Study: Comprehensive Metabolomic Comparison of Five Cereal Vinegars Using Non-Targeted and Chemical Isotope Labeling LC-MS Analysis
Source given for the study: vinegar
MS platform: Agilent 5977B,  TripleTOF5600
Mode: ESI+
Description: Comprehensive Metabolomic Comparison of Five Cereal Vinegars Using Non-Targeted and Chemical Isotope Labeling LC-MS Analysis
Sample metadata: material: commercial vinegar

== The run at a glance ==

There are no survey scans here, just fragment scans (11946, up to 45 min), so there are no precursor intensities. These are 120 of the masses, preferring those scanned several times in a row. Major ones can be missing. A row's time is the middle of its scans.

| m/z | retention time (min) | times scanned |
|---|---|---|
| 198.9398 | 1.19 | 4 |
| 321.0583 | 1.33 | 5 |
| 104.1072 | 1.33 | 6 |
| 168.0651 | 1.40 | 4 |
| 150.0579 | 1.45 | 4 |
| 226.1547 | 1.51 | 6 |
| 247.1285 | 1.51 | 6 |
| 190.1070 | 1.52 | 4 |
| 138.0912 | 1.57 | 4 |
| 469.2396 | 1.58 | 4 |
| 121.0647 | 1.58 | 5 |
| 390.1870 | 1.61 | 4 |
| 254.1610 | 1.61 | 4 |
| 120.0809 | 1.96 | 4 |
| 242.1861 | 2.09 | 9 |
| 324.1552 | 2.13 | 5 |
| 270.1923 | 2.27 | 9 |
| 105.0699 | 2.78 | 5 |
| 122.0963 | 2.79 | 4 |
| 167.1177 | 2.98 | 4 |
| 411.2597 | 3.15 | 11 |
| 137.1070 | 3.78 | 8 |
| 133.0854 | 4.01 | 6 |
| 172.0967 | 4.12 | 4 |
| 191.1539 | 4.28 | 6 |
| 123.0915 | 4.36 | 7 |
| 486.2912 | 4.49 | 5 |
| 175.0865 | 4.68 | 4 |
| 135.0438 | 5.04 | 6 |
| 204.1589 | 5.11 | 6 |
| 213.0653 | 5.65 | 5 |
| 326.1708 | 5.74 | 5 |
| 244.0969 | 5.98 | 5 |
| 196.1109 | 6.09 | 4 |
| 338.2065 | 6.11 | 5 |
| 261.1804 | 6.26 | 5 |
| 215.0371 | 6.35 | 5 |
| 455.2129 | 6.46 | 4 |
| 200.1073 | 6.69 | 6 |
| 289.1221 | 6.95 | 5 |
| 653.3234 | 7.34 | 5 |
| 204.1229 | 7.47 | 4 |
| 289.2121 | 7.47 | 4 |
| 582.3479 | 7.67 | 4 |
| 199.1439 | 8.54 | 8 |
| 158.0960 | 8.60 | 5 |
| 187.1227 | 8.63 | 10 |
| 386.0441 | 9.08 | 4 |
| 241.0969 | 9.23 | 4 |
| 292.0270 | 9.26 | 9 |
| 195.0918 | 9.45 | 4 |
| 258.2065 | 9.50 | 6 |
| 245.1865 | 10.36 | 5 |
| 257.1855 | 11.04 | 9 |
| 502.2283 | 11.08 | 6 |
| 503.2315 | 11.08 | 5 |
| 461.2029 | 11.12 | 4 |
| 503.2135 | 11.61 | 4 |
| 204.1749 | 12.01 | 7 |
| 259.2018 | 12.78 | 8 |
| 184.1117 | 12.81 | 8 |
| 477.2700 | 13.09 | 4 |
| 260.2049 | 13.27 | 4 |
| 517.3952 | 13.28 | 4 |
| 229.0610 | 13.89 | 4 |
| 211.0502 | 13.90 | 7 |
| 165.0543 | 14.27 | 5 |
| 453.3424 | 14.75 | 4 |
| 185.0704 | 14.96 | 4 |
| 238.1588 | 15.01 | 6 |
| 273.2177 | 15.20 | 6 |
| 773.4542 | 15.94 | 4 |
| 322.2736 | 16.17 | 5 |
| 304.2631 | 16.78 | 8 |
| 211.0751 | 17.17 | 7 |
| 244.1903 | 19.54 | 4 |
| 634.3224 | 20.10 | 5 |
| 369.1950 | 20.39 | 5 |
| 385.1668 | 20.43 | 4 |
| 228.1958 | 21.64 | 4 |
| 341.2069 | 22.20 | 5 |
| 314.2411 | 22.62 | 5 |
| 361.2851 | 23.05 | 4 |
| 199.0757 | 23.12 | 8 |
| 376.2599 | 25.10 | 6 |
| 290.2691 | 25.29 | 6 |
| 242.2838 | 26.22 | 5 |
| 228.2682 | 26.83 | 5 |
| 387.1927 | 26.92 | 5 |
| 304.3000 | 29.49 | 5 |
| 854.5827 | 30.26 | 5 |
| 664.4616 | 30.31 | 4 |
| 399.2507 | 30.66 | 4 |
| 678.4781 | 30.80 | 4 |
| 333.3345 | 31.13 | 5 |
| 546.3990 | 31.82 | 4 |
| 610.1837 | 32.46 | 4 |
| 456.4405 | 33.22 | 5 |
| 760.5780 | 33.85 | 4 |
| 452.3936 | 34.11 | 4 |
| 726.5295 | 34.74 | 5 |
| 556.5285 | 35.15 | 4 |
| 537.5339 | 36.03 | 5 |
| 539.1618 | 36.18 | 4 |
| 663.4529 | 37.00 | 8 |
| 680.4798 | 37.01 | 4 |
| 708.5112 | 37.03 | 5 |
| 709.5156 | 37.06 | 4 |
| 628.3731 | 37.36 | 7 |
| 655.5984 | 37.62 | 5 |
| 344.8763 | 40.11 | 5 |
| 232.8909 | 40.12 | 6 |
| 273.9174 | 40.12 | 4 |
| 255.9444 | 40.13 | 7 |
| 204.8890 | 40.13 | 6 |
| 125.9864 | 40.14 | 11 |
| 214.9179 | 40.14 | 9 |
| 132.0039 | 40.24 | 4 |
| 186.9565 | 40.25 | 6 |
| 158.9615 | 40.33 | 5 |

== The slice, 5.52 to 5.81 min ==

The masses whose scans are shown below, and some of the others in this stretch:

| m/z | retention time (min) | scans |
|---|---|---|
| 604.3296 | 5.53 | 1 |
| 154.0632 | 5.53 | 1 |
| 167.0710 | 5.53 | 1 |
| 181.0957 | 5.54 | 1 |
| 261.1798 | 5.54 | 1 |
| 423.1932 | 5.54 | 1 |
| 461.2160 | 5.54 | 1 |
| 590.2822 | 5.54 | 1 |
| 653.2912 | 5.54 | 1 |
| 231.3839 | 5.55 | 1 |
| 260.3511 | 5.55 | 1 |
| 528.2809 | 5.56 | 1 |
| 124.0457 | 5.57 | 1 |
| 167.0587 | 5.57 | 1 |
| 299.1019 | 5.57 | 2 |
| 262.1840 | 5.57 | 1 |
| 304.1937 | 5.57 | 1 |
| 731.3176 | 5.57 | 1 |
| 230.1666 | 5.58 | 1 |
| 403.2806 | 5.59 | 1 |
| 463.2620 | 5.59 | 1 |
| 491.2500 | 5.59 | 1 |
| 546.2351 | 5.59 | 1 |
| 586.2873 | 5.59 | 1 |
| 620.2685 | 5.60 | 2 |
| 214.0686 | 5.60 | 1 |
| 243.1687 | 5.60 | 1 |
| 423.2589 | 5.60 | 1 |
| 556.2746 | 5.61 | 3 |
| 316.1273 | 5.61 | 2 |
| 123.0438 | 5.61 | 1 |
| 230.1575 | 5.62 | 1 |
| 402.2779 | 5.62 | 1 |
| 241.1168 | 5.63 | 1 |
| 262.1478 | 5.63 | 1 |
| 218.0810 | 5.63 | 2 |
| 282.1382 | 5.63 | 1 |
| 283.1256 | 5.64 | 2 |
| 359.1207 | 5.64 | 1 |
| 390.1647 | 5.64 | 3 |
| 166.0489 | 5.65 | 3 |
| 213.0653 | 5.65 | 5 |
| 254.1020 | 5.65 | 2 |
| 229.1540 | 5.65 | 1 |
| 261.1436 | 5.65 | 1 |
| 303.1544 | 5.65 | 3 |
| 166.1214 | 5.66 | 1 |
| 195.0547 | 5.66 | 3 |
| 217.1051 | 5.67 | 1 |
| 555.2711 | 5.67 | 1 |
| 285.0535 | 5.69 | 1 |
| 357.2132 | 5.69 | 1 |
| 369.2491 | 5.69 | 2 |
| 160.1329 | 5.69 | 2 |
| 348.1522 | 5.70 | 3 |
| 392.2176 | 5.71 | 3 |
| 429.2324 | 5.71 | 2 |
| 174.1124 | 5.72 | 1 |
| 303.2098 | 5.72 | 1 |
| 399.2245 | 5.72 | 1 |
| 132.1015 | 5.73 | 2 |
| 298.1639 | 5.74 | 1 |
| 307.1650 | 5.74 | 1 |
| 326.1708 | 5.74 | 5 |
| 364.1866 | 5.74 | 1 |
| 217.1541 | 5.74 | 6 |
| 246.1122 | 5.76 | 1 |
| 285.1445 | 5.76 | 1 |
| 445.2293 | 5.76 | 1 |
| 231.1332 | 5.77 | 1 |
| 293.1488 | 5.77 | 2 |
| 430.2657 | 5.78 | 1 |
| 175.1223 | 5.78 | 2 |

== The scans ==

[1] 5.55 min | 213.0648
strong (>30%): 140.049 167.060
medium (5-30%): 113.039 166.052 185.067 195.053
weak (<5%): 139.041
C12H9N2O2+; most likely C12H8N2O2 as [M+H]+. No structure assigned. Estimated probability 0.99.

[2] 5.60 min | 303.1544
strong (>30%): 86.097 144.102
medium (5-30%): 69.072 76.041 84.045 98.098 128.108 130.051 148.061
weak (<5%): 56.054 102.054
C13H23N2O6+; most likely C13H22N2O6 as [M+H]+. No structure assigned. Estimated probability 0.96.

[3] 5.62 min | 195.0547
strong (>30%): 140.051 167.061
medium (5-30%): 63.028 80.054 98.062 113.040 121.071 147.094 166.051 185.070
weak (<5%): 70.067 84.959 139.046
Elutes with scan 1, and the two masses fit one molecule, C12H8N2O2, as [M+H]+ there and [M+H-H2O]+ here. That would make the ion C12H7N2O+.

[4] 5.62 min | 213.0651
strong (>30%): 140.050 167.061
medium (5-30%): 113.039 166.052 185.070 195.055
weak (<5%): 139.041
C12H9N2O2+; most likely C12H8N2O2 as [M+H]+. No structure assigned. Estimated probability 0.99.

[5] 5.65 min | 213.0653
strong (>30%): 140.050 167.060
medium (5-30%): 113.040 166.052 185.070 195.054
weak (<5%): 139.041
C12H9N2O2+; most likely C12H8N2O2 as [M+H]+. No structure assigned. Estimated probability 0.99.

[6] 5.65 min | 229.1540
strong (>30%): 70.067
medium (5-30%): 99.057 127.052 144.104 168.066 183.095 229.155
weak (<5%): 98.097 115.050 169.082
Best ion formula, uncertain: C11H21N2O3+. May be an in-source fragment. Some main peaks are unassigned, so the spectrum may be mixed.

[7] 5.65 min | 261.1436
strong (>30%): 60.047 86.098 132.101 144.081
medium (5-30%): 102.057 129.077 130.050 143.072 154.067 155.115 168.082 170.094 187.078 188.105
Neutral losses: C5H7NO3 to 132.101. C11H21N2O5+; most likely C11H20N2O5 as [M+H]+. No structure assigned. Some main peaks are unassigned, so the spectrum may be mixed.

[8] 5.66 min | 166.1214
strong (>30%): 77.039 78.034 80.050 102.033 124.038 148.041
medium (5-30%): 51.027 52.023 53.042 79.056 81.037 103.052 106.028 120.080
Neutral losses: C2H6O to 120.080. Low-mass fragments fit 78.034 C5H4N+, 77.039 C6H5+. Formula: undetermined. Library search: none.

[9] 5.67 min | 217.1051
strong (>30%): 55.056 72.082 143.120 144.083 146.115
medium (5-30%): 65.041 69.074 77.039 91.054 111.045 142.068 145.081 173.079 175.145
Low-mass fragments fit 77.039 C6H5+. Formula: undetermined. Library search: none.

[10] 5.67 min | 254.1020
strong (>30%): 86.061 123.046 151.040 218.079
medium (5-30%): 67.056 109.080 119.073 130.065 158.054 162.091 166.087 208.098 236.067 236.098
Neutral losses: CH2O2 to 208.098. C12H16NO5+; most likely C12H15NO5 as [M+H]+. No structure assigned. Estimated probability 0.80.
Possible structures for C12H15NO5 [M+H]+ (probability):
- 4-[(2,4-dimethyl-6-oxopyran-3-carbonyl)amino]butanoic acid, Cc1cc(=O)oc(C)c1C(=O)NCCCC(=O)O: 0.29
- something else: 0.71

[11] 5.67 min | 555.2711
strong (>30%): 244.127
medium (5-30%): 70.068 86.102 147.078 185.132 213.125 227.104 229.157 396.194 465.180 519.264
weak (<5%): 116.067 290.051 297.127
Formula: undetermined. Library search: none.

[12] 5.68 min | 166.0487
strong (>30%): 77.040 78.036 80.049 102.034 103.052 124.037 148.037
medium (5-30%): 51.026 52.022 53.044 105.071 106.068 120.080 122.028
Neutral losses: CH2O2 + H2O to 102.034, C3H2O3 to 80.049. Low-mass fragments fit 102.034 C7H4N+, 80.049 C5H6N+. Formula: undetermined. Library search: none.

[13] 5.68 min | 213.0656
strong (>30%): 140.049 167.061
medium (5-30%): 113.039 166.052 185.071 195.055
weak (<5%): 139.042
C12H9N2O2+; most likely C12H8N2O2 as [M+H]+. No structure assigned. Estimated probability 0.99.

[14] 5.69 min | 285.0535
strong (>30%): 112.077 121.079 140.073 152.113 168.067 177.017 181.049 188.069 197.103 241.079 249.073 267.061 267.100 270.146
Low-mass fragments fit 168.067 C8H10NO3+, 112.077 C6H10NO+. Formula: undetermined. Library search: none.

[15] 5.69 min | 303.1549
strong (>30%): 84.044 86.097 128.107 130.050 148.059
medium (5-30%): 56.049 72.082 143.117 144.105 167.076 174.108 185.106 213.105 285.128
Best ion formula, uncertain: C13H23N2O6+. Estimated probability 0.58.
Possible structures for C13H22N2O6 [M+H]+ (probability):
- 2-[[(2S)-2-acetamidohexanoyl]amino]pentanedioic acid, CCCCC(NC(C)=O)C(=O)NC(CCC(=O)O)C(=O)O: 0.19
- CC(=O)NC(CC(C)C)C(=O)NC(CCC(=O)O)C(=O)O (in silico): 0.04
- something else: 0.77

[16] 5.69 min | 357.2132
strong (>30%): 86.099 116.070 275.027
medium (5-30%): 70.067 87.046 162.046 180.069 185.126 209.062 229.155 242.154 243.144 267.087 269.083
Best ion formula, uncertain: C16H29N4O5+. The call may need more than this one scan. Some main peaks are unassigned, so the spectrum may be mixed.

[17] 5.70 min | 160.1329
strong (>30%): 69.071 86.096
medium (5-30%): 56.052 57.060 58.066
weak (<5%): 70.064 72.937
Composition C8H18NO2+; not identified further. Estimated probability 1.00. Likely class: Carboxylic acids and derivatives.

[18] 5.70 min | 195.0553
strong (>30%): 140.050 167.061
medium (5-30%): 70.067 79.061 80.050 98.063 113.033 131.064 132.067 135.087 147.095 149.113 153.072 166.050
Appears at about the same time as scan 1, and the two masses fit one molecule, C12H8N2O2, as [M+H]+ there and [M+H-H2O]+ here. That would make the ion C12H7N2O+.

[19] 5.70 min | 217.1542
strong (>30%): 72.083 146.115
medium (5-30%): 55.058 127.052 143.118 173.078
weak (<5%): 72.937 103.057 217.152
Best ion formula, uncertain: C10H21N2O3+. Another ion of the same compound would help confirm this. Some main peaks are unassigned, so the spectrum may be mixed.

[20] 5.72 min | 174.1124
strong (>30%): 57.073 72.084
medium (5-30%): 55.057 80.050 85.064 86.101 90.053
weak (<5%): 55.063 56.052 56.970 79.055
Composition C8H16NO3+; not identified further. Some main peaks are unassigned, so the spectrum may be mixed.

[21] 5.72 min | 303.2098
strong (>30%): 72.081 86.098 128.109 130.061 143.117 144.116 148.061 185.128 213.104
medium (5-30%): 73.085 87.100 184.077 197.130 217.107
Best ion formula, uncertain: C14H28N3O4+. The selected precursor is its M+1 isotope peak.

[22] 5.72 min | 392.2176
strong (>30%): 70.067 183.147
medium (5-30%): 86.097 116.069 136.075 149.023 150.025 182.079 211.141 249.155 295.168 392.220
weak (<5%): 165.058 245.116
Best ion formula, uncertain: C20H30N3O5+. The call may need more than this one scan. Some main peaks are unassigned, so the spectrum may be mixed.

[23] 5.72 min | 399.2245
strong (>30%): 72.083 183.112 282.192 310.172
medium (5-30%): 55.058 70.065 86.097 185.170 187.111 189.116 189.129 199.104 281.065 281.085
Low-mass fragments fit 86.097 C5H12N+, 70.065 C4H8N+. Formula: undetermined. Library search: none.

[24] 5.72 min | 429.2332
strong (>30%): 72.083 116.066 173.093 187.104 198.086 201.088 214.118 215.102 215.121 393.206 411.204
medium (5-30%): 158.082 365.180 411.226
Neutral losses: H2O to 411.226. Best ion formula, uncertain: C19H33N4O7+. Estimated probability 0.59.

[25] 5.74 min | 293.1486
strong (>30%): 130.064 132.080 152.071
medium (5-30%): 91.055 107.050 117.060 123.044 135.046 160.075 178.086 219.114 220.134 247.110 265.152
C15H21N2O4+; most likely C15H20N2O4 as [M+H]+. No structure assigned. Estimated probability 0.84.

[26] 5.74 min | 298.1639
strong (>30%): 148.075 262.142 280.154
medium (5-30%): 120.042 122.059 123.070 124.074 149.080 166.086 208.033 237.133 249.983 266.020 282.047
Neutral losses: H2O to 280.154. Formula: undetermined. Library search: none.

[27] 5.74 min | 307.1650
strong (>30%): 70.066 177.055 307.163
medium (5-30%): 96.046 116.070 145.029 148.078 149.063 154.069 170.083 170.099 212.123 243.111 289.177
Low-mass fragments fit 116.070 C5H10NO2+, 70.066 C4H8N+. Often a marker: 70.066 (proline immonium); isomers are possible. Formula candidates: C16H23N2O4+ 0.26. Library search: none.

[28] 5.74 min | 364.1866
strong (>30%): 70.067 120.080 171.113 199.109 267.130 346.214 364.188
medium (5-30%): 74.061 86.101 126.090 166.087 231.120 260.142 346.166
C18H26N3O5+; most likely C18H25N3O5 as [M+H]+. No structure assigned.

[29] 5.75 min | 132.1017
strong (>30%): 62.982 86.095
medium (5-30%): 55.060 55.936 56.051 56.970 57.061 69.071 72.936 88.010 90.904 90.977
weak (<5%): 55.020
Composition C6H14NO2+; not identified further. Some main peaks are unassigned, so the spectrum may be mixed.

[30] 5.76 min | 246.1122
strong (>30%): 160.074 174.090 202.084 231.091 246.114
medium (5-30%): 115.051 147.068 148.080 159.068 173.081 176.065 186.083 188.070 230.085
Composition C14H16NO3+; not identified further.

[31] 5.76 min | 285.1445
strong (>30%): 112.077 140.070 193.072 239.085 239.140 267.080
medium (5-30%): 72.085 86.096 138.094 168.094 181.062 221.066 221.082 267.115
Neutral losses: CH2O2 to 239.140. Low-mass fragments fit 86.096 C5H12N+. Often a marker: 86.096 (leucine or isoleucine immonium); isomers are possible. Formula: undetermined. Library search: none.

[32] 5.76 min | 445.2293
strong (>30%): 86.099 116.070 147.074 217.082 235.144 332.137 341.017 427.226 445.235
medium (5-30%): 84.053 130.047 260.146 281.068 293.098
Best ion formula, uncertain: C19H33N4O8+. The call may need more than this one scan.

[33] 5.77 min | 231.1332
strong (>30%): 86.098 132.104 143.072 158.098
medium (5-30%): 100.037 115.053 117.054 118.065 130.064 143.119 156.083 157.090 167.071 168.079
Low-mass fragments fit 117.054 C5H9O3+. Formula: undetermined. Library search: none.

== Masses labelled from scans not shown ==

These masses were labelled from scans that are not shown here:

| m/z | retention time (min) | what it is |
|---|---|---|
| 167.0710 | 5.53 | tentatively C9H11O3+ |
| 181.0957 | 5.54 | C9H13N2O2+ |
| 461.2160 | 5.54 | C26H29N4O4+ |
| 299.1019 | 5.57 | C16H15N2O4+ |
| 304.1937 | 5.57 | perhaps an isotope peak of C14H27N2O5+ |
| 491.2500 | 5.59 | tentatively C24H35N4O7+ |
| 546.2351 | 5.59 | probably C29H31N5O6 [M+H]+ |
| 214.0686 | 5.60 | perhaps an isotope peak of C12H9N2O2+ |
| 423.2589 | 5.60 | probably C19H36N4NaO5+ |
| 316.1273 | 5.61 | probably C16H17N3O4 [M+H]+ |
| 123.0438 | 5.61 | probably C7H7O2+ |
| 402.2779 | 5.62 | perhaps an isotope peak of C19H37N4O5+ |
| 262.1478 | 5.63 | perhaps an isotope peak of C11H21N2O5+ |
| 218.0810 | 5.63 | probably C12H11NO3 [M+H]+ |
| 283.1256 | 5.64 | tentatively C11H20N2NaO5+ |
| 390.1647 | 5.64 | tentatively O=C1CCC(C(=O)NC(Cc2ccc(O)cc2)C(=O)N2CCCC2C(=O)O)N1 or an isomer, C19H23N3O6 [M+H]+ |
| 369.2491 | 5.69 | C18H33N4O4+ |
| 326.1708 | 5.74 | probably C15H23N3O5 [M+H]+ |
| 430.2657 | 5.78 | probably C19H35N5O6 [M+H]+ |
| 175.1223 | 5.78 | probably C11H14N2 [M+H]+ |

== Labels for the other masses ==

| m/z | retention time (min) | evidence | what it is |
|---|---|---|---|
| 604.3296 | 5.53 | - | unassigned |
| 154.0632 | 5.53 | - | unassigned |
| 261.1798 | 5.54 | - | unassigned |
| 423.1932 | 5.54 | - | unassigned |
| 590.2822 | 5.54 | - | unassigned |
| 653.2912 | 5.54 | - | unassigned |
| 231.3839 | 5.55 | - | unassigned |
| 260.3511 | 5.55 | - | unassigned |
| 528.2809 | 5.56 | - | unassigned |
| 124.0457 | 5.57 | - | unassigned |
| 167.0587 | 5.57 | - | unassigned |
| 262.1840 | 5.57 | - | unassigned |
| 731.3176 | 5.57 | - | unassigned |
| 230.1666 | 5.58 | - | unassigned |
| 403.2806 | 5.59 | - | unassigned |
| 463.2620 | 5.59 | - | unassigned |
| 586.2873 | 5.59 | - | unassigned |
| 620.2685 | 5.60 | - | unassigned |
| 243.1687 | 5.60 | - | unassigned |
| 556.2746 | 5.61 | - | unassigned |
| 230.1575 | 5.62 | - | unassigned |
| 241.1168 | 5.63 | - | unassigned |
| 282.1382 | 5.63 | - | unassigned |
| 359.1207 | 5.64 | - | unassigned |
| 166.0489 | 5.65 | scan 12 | unassigned |
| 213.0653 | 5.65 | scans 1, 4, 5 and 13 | probably C12H8N2O2 [M+H]+ |
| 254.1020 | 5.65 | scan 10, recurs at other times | probably C12H15NO5 [M+H]+ (perhaps background, or a peak's tail) |
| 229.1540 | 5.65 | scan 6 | tentatively C11H21N2O3+ (the spectrum may be mixed) |
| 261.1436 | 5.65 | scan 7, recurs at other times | probably C11H20N2O5 [M+H]+ (the spectrum may be mixed) (perhaps background, or a peak's tail) |
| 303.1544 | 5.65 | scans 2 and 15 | probably C13H22N2O6 [M+H]+ |
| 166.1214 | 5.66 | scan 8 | unassigned |
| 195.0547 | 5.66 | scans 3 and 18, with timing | probably [M+H-H2O]+ of the molecule that gives 213.0653 (C12H8N2O2) |
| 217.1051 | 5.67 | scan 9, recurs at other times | unassigned (perhaps background, or a peak's tail) |
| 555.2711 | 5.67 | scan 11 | unassigned |
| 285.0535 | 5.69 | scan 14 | unassigned |
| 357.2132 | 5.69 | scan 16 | tentatively C16H29N4O5+ (the spectrum may be mixed) |
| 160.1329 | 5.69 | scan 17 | C8H18NO2+ |
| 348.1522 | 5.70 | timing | probably [M+Na]+ of the molecule that gives 326.1708 (C15H23N3O5) |
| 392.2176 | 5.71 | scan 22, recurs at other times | tentatively C20H30N3O5+ (the spectrum may be mixed) (perhaps background, or a peak's tail) |
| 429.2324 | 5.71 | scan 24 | tentatively C19H33N4O7+ |
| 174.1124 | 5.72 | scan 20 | probably C8H16NO3+ (the spectrum may be mixed) |
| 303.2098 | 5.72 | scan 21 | perhaps an isotope peak of C14H28N3O4+ |
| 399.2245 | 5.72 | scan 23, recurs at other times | unassigned (perhaps background, or a peak's tail) |
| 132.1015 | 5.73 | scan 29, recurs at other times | probably C6H14NO2+ (the spectrum may be mixed) (perhaps background, or a peak's tail) |
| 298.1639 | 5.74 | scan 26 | unassigned |
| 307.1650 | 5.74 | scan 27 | unassigned |
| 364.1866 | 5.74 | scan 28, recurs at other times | probably C18H25N3O5 [M+H]+ (perhaps background, or a peak's tail) |
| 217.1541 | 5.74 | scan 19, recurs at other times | tentatively C10H21N2O3+ (the spectrum may be mixed) (perhaps background, or a peak's tail) |
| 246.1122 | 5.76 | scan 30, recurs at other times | probably C14H16NO3+ (perhaps background, or a peak's tail) |
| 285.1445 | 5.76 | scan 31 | unassigned |
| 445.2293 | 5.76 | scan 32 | tentatively C19H33N4O8+ |
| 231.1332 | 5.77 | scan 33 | unassigned |
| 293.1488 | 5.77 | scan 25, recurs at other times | probably C15H20N2O4 [M+H]+ (perhaps background, or a peak's tail) |

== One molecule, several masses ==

- At 5.65 min, 2 masses probably come from one molecule, C12H8N2O2: 213.0653 [M+H]+ and 195.0547 [M+H-H2O]+.
- At 5.74 min, 2 masses probably come from one molecule, C15H23N3O5: 326.1708 [M+H]+ and 348.1522 [M+Na]+.